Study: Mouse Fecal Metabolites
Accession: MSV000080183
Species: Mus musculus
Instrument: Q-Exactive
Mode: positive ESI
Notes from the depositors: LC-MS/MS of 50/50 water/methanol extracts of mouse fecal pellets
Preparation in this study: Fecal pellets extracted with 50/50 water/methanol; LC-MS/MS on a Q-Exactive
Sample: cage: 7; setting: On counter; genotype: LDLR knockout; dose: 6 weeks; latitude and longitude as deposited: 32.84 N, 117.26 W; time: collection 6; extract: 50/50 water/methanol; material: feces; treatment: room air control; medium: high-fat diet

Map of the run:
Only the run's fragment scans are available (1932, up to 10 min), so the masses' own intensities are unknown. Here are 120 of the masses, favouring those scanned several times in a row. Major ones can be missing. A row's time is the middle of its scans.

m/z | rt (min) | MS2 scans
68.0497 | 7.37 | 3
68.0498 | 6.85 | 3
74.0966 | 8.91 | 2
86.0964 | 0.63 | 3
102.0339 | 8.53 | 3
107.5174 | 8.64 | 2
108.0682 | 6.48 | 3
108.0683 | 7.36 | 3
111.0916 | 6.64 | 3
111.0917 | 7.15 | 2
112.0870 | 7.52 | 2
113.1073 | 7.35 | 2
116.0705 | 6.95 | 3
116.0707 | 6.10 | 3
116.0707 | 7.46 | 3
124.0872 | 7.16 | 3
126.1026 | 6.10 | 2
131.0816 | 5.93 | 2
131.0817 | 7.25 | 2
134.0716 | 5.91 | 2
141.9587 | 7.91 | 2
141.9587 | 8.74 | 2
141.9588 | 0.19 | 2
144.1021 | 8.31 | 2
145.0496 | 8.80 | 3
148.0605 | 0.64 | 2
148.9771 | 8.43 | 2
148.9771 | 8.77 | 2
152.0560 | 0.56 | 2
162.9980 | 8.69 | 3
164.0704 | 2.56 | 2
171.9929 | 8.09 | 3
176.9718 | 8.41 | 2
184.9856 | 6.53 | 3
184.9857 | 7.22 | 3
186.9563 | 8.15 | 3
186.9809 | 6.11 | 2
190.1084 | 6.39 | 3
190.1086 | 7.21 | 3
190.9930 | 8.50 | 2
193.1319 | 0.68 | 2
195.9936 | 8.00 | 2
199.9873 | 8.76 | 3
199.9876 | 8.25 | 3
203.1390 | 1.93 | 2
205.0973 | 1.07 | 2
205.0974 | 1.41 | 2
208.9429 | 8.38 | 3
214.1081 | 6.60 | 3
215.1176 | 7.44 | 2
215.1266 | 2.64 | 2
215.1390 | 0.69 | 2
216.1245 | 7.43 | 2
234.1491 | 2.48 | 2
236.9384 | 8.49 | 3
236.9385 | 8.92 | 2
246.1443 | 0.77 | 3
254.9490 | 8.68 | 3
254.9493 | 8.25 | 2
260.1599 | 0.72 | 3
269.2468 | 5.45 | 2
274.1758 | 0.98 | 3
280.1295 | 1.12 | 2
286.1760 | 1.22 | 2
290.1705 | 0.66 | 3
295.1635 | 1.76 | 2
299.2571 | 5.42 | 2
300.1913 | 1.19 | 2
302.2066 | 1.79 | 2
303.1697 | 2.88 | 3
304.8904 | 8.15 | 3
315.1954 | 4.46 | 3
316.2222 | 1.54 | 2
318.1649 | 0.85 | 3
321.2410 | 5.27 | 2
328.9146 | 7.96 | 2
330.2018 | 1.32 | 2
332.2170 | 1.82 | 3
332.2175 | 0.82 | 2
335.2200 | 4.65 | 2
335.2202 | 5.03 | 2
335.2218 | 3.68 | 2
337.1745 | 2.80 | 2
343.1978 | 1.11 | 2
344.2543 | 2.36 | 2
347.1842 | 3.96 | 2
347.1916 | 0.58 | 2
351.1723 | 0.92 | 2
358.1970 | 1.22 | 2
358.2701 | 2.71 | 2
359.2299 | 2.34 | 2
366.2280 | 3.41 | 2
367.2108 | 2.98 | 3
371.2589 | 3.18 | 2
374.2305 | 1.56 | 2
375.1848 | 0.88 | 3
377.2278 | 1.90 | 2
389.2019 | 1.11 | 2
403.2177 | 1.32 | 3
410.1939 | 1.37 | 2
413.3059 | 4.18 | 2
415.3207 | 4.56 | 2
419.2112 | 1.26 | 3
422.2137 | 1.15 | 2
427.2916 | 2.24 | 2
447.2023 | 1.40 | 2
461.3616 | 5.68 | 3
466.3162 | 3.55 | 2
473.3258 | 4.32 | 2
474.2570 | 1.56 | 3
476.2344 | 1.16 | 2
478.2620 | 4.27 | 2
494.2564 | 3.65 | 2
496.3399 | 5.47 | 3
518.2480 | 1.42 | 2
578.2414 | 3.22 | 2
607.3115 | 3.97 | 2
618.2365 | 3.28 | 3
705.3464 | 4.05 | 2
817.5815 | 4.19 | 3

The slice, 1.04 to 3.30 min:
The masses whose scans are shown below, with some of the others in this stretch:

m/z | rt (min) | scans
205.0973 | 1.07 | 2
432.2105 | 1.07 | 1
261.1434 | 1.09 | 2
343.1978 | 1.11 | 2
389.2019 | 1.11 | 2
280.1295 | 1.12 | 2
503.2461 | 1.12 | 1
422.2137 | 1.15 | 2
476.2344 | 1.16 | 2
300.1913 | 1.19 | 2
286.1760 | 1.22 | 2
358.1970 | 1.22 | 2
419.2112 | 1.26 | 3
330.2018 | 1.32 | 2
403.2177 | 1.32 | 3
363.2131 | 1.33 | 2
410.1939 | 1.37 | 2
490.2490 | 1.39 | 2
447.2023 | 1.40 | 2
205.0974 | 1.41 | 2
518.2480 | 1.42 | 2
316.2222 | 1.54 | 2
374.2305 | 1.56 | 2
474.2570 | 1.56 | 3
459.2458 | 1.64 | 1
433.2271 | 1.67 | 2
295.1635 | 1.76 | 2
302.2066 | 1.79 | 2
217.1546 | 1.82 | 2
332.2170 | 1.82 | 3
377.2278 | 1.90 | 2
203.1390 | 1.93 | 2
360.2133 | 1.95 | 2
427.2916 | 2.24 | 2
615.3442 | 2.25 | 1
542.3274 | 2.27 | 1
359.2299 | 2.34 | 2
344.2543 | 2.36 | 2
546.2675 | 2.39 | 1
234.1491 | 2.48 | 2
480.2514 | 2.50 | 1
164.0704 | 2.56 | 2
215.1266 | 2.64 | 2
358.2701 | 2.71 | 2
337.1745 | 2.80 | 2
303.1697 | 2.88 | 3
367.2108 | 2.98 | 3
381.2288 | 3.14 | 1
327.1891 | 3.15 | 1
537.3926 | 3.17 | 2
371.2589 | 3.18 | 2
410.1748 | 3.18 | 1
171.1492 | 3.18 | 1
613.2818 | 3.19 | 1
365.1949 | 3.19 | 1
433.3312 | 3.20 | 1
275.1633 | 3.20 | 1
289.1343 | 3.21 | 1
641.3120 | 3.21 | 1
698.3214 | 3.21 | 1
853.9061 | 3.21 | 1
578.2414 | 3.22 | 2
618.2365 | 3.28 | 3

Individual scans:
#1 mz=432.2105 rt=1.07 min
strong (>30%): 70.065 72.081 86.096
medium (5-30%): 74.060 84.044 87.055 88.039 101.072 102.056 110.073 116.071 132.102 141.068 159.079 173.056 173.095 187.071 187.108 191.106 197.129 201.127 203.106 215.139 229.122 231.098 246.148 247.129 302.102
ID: Low-mass fragments fit 116.071 C5H10NO2+, 88.039 C3H6NO2+, 87.055 C3H7N2O+, 86.096 C5H12N+, 84.044 C4H6NO+, 74.060 C3H8NO+, 72.081 C4H10N+, 70.065 C4H8N+. Often a marker: 86.096 (leucine or isoleucine immonium), 84.044 (glutamate or glutamine fragment), 70.065 (proline immonium); isomers are possible.

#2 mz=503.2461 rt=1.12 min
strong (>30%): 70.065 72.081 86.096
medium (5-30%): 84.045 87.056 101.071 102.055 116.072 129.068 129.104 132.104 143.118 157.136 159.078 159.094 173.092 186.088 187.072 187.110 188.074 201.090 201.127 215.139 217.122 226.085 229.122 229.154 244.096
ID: Low-mass fragments fit 102.055 C4H8NO2+, 101.071 C4H9N2O+, 87.056 C3H7N2O+, 86.096 C5H12N+, 84.045 C4H6NO+, 72.081 C4H10N+, 70.065 C4H8N+. Often a marker: 86.096 (leucine or isoleucine immonium), 84.045 (glutamate or glutamine fragment), 70.065 (proline immonium); isomers are possible.

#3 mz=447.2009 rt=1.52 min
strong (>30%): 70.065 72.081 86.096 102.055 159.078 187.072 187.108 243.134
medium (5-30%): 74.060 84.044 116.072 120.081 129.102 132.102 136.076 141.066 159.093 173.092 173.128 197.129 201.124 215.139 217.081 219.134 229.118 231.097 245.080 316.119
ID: Low-mass fragments fit 120.081 C8H10N+, 102.055 C4H8NO2+, 86.096 C5H12N+, 84.044 C4H6NO+, 74.060 C3H8NO+, 72.081 C4H10N+, 70.065 C4H8N+. Often a marker: 86.096 (leucine or isoleucine immonium), 84.044 (glutamate or glutamine fragment), 70.065 (proline immonium); isomers are possible.

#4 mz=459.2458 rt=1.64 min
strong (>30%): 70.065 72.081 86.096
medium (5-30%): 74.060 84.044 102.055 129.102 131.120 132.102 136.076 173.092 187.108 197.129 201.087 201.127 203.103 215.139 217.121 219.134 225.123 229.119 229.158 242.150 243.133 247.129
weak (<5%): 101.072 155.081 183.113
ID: Low-mass fragments fit 102.055 C4H8NO2+, 86.096 C5H12N+, 84.044 C4H6NO+, 74.060 C3H8NO+, 72.081 C4H10N+, 70.065 C4H8N+. Often a marker: 86.096 (leucine or isoleucine immonium), 70.065 (proline immonium); isomers are possible.

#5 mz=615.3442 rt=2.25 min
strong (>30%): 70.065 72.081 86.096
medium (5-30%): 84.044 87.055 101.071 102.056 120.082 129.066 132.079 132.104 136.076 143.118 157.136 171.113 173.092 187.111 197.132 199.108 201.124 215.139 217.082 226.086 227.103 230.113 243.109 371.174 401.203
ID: Best ion formula, uncertain: C26H47N8O9+. This scan alone may not settle the call. Estimated probability 0.72.
Peak assignments:
m/z 70.065 C4H8N+
m/z 72.081 C4H10N+
m/z 84.044 C4H6NO+
m/z 86.096 C5H12N+
m/z 87.055 C3H7N2O+
m/z 101.071 C4H9N2O+
m/z 129.066 C5H9N2O2+
m/z 136.076 C8H10NO+
m/z 143.118 C7H15N2O+
m/z 171.113 C8H15N2O2+
m/z 173.092 C7H13N2O3+
m/z 197.132 C15H17+
m/z 199.108 C9H15N2O3+
m/z 201.124 C9H17N2O3+
m/z 215.139 C10H19N2O3+
m/z 226.086 C14H12NO2+
m/z 230.113 C9H16N3O4+
m/z 401.203 C17H29N4O7+

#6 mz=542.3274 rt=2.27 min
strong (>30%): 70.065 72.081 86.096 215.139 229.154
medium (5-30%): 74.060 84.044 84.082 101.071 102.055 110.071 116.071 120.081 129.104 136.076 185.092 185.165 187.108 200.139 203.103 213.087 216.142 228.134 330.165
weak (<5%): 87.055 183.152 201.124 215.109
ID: Low-mass fragments fit 120.081 C8H10N+, 116.071 C5H10NO2+, 102.055 C4H8NO2+, 101.071 C4H9N2O+, 86.096 C5H12N+, 84.082 C5H10N+, 84.044 C4H6NO+, 74.060 C3H8NO+, 72.081 C4H10N+, 70.065 C4H8N+. Often a marker: 120.081 (phenylalanine immonium), 86.096 (leucine or isoleucine immonium), 70.065 (proline immonium); isomers are possible.

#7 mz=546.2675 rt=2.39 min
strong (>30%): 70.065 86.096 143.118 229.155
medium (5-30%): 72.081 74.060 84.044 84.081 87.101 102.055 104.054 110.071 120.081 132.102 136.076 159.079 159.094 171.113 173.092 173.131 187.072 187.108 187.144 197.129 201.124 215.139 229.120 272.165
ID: Low-mass fragments fit 120.081 C8H10N+, 102.055 C4H8NO2+, 86.096 C5H12N+, 84.081 C5H10N+, 84.044 C4H6NO+, 74.060 C3H8NO+, 72.081 C4H10N+, 70.065 C4H8N+. Often a marker: 120.081 (phenylalanine immonium), 86.096 (leucine or isoleucine immonium), 70.065 (proline immonium); isomers are possible.

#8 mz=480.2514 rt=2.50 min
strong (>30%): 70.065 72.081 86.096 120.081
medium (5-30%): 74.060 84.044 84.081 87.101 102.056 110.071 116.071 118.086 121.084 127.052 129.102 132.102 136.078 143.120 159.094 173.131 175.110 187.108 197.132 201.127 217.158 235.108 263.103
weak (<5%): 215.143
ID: Low-mass fragments fit 132.102 C6H14NO2+, 120.081 C8H10N+, 118.086 C5H12NO2+, 116.071 C5H10NO2+, 86.096 C5H12N+, 84.081 C5H10N+, 84.044 C4H6NO+, 74.060 C3H8NO+, 72.081 C4H10N+, 70.065 C4H8N+. Often a marker: 120.081 (phenylalanine immonium), 86.096 (leucine or isoleucine immonium), 84.081 (lysine or pipecolate immonium); isomers are possible.

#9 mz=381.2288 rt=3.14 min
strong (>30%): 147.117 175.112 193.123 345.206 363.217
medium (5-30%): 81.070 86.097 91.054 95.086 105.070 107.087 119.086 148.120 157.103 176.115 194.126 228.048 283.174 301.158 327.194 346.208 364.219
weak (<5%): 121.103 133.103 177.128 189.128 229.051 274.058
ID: Ion C21H33O6+, likely [M+H]+ of C21H32O6; structure open. Estimated probability 0.75.
Peak assignments:
m/z 81.070 C6H9+
m/z 91.054 C7H7+
m/z 95.086 C7H11+
m/z 105.070 C8H9+
m/z 119.086 C9H11+
m/z 147.117 C11H15+
m/z 175.112 C12H15O+
m/z 193.123 C12H17O2+ loss of C9H16O4
m/z 327.194 C21H27O3+ loss of 3 H2O
m/z 345.206 C21H29O4+ loss of 2 H2O
m/z 363.217 C21H31O5+ loss of H2O

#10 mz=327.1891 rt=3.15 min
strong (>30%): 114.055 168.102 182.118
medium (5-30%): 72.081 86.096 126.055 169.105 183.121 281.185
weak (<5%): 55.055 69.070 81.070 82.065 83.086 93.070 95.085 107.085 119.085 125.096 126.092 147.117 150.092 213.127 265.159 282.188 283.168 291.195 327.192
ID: Ion C16H27N2O5+, likely [M+H]+ of C16H26N2O5; structure open. Estimated probability 0.72.
Peak assignments:
m/z 69.070 C5H9+
m/z 72.081 C4H10N+
m/z 81.070 C6H9+
m/z 86.096 C5H12N+
m/z 114.055 C5H8NO2+
m/z 126.055 C6H8NO2+
m/z 168.102 C9H14NO2+ loss of C7H13NO3
m/z 182.118 C10H16NO2+ loss of C6H11NO3
m/z 281.185 C15H25N2O3+ loss of CH2O2
m/z 327.192 C16H27N2O5+ precursor

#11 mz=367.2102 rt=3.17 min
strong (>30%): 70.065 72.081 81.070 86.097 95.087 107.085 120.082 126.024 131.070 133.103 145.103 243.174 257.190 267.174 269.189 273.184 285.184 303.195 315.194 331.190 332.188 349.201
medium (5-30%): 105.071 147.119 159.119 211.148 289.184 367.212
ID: Precursor loses H2O to 349.201, 2 H2O to 331.190, CH2O2 + H2O to 303.195. Low-mass fragments fit 107.085 C8H11+, 95.087 C7H11+, 86.097 C5H12N+, 81.070 C6H9+, 72.081 C4H10N+, 70.065 C4H8N+. Often a marker: 86.097 (leucine or isoleucine immonium), 70.065 (proline immonium); isomers are possible.

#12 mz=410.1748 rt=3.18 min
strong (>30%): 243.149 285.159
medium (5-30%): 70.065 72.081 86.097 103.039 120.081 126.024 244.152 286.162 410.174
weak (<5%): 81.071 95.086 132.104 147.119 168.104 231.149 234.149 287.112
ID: Best ion formula, uncertain: C19H28N3O5S+. Estimated probability 0.58.
Peak assignments:
m/z 70.065 C4H8N+
m/z 72.081 C4H10N+
m/z 86.097 C5H12N+
m/z 103.039 C4H7O3+
m/z 120.081 C8H10N+
m/z 243.149 C15H19N2O+ loss of C4H9NO4S
m/z 285.159 C17H21N2O2+ loss of C2H7NO3S
m/z 410.174 C19H28N3O5S+ precursor

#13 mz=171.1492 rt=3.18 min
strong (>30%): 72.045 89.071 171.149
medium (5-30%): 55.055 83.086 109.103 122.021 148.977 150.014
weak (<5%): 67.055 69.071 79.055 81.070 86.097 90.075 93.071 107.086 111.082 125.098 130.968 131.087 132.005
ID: Tentatively 3-Cyclohexyl-1,1-dimethylurea, CN(C)C(=O)NC1CCCCC1 (C9H18N2O, [M+H]+). Estimated probability 0.62.
Structure candidates for C9H18N2O [M+H]+, most likely first:
3-Cyclohexyl-1,1-dimethylurea, CN(C)C(=O)NC1CCCCC1, p=62%
other, p=38%
Peak assignments:
m/z 55.055 C4H7+ loss of C5H12N2O
m/z 72.045 C3H6NO+ loss of C6H13N
m/z 83.086 C6H11+ loss of C3H8N2O
m/z 89.071 C3H9N2O+ loss of C6H10
m/z 171.149 C9H19N2O+ precursor

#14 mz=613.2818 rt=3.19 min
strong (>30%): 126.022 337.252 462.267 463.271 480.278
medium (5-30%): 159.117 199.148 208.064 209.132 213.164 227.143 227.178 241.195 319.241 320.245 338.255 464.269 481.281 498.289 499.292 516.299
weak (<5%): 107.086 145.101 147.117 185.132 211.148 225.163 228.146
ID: [M+NH4]+ of C26H45NO10S2; a weak lead is 3-Sulfocholyltaurine, CC(CCC(=O)NCCS(=O)(=O)O)C1CCC2C3C(O)CC4CC(OS(=O)(=O)O)CCC4(C)C3CC(O)C12C or something close to it. Estimated probability 0.52. Class: Steroids and steroid derivatives.
Structure candidates for C26H45NO10S2 [M+NH4]+, most likely first:
3-Sulfocholyltaurine, CC(CCC(=O)NCCS(=O)(=O)O)C1CCC2C3C(O)CC4CC(OS(=O)(=O)O)CCC4(C)C3CC(O)C12C, p=28%
CC(CCC(=O)NCCS(=O)(=O)O)C1CCC2C3C(OS(=O)(=O)O)CC4CC(O)CCC4(C)C3CC(O)C12C, p=14%
CC(CCC(=O)NCCS(=O)(=O)O)C1CCC2C3C(O)CC4CC(O)CCC4(C)C3CC(OS(=O)(=O)O)C12C (in silico), p=3%
other, p=55%
Peak assignments:
m/z 126.022 C2H8NO3S+
m/z 159.117 C12H15+
m/z 199.148 C15H19+
m/z 208.064 C7H14NO4S+
m/z 211.148 C16H19+
m/z 213.164 C16H21+
m/z 227.143 C16H19O+
m/z 227.178 C17H23+
m/z 241.195 C18H25+
m/z 462.267 C22H40NO9+ loss of C4H9NOS2
m/z 480.278 C22H42NO10+ loss of C4H7NS2
m/z 498.289 C23H48NO6S2+ loss of C3HNO4
m/z 516.299 C26H46NO7S+ loss of H3NO3S

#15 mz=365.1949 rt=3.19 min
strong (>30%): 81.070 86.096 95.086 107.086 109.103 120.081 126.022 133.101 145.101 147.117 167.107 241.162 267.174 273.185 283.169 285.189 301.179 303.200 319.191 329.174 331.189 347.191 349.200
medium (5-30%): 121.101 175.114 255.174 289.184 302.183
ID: Precursor loses 2 H2O to 329.174, CH2O2 to 319.191, CH2O2 + H2O to 301.179. Low-mass fragments fit 147.117 C11H15+, 145.101 C11H13+, 133.101 C10H13+, 121.101 C9H13+, 120.081 C8H10N+, 107.086 C8H11+, 95.086 C7H11+, 86.096 C5H12N+, 81.070 C6H9+. Often a marker: 120.081 (phenylalanine immonium), 86.096 (leucine or isoleucine immonium); isomers are possible.

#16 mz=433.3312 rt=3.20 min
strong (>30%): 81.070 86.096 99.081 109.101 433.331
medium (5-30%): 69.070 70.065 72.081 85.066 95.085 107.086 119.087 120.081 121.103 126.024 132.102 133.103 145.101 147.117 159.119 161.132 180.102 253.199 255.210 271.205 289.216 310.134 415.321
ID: Precursor loses H2O to 415.321. Low-mass fragments fit 161.132 C12H17+, 147.117 C11H15+, 145.101 C11H13+, 120.081 C8H10N+, 109.101 C8H13+, 107.086 C8H11+, 95.085 C7H11+, 86.096 C5H12N+, 85.066 C5H9O+, 81.070 C6H9+, 72.081 C4H10N+, 70.065 C4H8N+, 69.070 C5H9+. Often a marker: 120.081 (phenylalanine immonium), 86.096 (leucine or isoleucine immonium), 70.065 (proline immonium); isomers are possible.

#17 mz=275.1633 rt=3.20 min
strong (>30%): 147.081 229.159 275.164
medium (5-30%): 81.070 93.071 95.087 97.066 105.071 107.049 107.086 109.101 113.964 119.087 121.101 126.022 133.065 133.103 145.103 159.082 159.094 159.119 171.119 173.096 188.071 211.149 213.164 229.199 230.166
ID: Tentatively Podocarpic acid, CC1(C(=O)O)CCCC2(C)c3cc(O)ccc3CCC12 (C17H22O3, [M+H]+). Estimated probability 0.55.
Structure candidates for C17H22O3 [M+H]+, most likely first:
Podocarpic acid, CC1(C(=O)O)CCCC2(C)c3cc(O)ccc3CCC12, p=55%
13-Hydroxy-8,11,13-podocarpatrien-18-oic acid, CC1(C(=O)O)CCCC2(C)c3ccc(O)cc3CCC12, p=16%
other, p=29%
Peak assignments:
m/z 81.070 C6H9+ loss of C11H14O3
m/z 93.071 C7H9+ loss of C10H14O3
m/z 95.087 C7H11+ loss of C10H12O3
m/z 97.066 C6H9O+ loss of C11H14O2
m/z 107.049 C7H7O+ loss of C10H16O2
m/z 107.086 C8H11+ loss of C9H12O3
m/z 109.101 C8H13+ loss of C9H10O3
m/z 121.101 C9H13+ loss of C8H10O3
m/z 133.065 C9H9O+ loss of C8H14O2
m/z 147.081 C10H11O+ loss of C7H12O2
m/z 173.096 C12H13O+ loss of C5H10O2
m/z 211.149 C16H19+ loss of CH2O2 + H2O
m/z 213.164 C16H21+ loss of CH2O3
m/z 229.159 C16H21O+ loss of CH2O2
m/z 230.166 C16H22O+•
m/z 275.164 C17H23O3+ precursor

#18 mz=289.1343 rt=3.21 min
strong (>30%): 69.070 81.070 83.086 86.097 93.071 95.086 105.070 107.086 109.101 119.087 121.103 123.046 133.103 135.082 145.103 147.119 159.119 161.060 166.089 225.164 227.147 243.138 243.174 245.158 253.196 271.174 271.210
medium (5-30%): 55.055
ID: Low-mass fragments fit 109.101 C8H13+, 107.086 C8H11+, 105.070 C8H9+, 95.086 C7H11+, 93.071 C7H9+, 86.097 C5H12N+, 83.086 C6H11+, 81.070 C6H9+, 69.070 C5H9+, 55.055 C4H7+. Often a marker: 86.097 (leucine or isoleucine immonium); isomers are possible.

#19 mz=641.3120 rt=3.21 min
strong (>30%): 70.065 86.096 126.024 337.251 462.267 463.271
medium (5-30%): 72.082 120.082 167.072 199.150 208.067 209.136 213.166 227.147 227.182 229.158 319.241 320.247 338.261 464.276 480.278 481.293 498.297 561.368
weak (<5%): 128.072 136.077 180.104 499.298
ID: Low-mass fragments fit 86.096 C5H12N+, 72.082 C4H10N+, 70.065 C4H8N+. Often a marker: 86.096 (leucine or isoleucine immonium), 70.065 (proline immonium); isomers are possible.

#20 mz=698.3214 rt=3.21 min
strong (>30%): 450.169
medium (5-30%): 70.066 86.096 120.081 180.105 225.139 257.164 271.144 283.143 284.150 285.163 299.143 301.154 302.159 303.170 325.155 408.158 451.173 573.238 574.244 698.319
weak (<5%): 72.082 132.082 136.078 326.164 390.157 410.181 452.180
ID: Ion C35H48N5O8S+, likely [M+H]+ of C35H47N5O8S; structure open. Estimated probability 0.84. Class: Tetrapyrroles and derivatives.
Peak assignments:
m/z 70.066 C4H8N+
m/z 86.096 C5H12N+
m/z 120.081 C8H10N+
m/z 180.105 C7H18NO2S+
m/z 257.164 C16H21N2O+
m/z 303.170 C17H23N2O3+
m/z 450.169 C21H28N3O6S+
m/z 573.238 C28H37N4O7S+ loss of C7H11NO
m/z 698.319 C35H48N5O8S+ precursor

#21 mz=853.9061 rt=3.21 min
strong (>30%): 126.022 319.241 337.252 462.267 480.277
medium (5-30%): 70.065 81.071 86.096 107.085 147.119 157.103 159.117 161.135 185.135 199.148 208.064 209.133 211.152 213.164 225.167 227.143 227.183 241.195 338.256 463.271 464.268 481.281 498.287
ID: Low-mass fragments fit 159.117 C12H15+, 107.085 C8H11+, 86.096 C5H12N+, 81.071 C6H9+, 70.065 C4H8N+.

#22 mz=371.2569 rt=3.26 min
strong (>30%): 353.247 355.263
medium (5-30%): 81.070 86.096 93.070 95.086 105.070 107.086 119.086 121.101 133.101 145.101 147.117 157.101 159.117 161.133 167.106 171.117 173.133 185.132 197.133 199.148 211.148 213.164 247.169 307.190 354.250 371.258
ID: Precursor loses H2O to 353.247. Low-mass fragments fit 173.133 C13H17+, 171.117 C13H15+, 161.133 C12H17+, 159.117 C12H15+, 157.101 C12H13+, 147.117 C11H15+, 145.101 C11H13+, 133.101 C10H13+, 121.101 C9H13+, 119.086 C9H11+, 107.086 C8H11+, 105.070 C8H9+, 95.086 C7H11+, 93.070 C7H9+, 86.096 C5H12N+, 81.070 C6H9+. Often a marker: 86.096 (leucine or isoleucine immonium); isomers are possible.

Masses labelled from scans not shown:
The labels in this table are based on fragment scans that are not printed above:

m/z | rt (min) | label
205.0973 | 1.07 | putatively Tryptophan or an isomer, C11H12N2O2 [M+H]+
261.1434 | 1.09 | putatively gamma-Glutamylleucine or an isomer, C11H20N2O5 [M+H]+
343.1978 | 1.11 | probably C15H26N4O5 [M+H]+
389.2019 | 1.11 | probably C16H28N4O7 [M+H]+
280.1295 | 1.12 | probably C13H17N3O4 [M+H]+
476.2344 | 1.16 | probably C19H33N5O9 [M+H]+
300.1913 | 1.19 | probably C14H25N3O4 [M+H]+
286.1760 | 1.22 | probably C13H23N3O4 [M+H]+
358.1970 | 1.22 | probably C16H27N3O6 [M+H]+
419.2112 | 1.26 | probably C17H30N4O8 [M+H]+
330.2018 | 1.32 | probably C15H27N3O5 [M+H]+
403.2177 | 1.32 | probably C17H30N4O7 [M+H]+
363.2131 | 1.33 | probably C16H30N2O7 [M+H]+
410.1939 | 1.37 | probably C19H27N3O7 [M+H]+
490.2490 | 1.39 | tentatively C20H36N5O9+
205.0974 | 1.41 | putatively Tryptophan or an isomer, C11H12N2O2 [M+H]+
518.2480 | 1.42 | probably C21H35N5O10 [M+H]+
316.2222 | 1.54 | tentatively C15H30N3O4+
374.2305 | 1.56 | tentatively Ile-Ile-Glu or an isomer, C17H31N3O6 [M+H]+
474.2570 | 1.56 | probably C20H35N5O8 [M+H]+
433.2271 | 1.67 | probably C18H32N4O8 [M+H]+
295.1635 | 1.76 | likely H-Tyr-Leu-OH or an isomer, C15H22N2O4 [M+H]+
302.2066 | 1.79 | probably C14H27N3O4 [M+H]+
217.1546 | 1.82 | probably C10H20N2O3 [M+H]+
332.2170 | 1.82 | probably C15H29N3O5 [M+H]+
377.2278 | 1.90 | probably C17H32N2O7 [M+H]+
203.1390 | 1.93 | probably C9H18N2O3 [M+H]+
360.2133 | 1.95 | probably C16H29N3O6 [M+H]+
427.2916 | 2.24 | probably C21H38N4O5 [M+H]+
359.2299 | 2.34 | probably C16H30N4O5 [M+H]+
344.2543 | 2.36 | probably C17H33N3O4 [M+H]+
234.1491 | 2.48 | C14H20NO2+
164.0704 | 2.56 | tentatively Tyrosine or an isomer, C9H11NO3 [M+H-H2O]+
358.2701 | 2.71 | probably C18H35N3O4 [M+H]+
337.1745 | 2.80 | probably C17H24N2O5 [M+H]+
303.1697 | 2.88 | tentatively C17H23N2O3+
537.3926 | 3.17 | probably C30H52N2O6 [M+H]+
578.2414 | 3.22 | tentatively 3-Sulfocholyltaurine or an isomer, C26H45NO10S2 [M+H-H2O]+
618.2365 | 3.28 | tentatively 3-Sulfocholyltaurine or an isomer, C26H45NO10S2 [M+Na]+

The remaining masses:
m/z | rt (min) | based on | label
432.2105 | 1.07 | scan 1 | no label
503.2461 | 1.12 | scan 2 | no label
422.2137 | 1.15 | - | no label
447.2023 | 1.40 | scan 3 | no label
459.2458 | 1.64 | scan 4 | no label
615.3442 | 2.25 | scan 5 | tentatively C26H47N8O9+
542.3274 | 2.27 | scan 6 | no label
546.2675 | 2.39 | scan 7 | no label
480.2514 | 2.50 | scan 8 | no label
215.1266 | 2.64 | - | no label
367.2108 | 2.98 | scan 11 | no label
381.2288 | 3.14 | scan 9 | probably C21H32O6 [M+H]+
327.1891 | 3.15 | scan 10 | probably C16H26N2O5 [M+H]+
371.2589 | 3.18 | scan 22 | no label
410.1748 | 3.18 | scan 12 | tentatively C19H28N3O5S+
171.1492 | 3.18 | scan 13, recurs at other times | tentatively 3-Cyclohexyl-1,1-dimethylurea, C9H18N2O [M+H]+ (perhaps background, or a peak's tail)
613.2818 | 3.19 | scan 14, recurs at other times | tentatively 3-Sulfocholyltaurine or an isomer, C26H45NO10S2 [M+NH4]+ (perhaps background, or a peak's tail)
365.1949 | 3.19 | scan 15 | no label
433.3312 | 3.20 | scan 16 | no label
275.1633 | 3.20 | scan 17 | tentatively Podocarpic acid, C17H22O3 [M+H]+
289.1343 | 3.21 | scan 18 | no label
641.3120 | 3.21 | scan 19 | no label
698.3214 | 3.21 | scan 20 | probably C35H47N5O8S [M+H]+
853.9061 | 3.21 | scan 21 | no label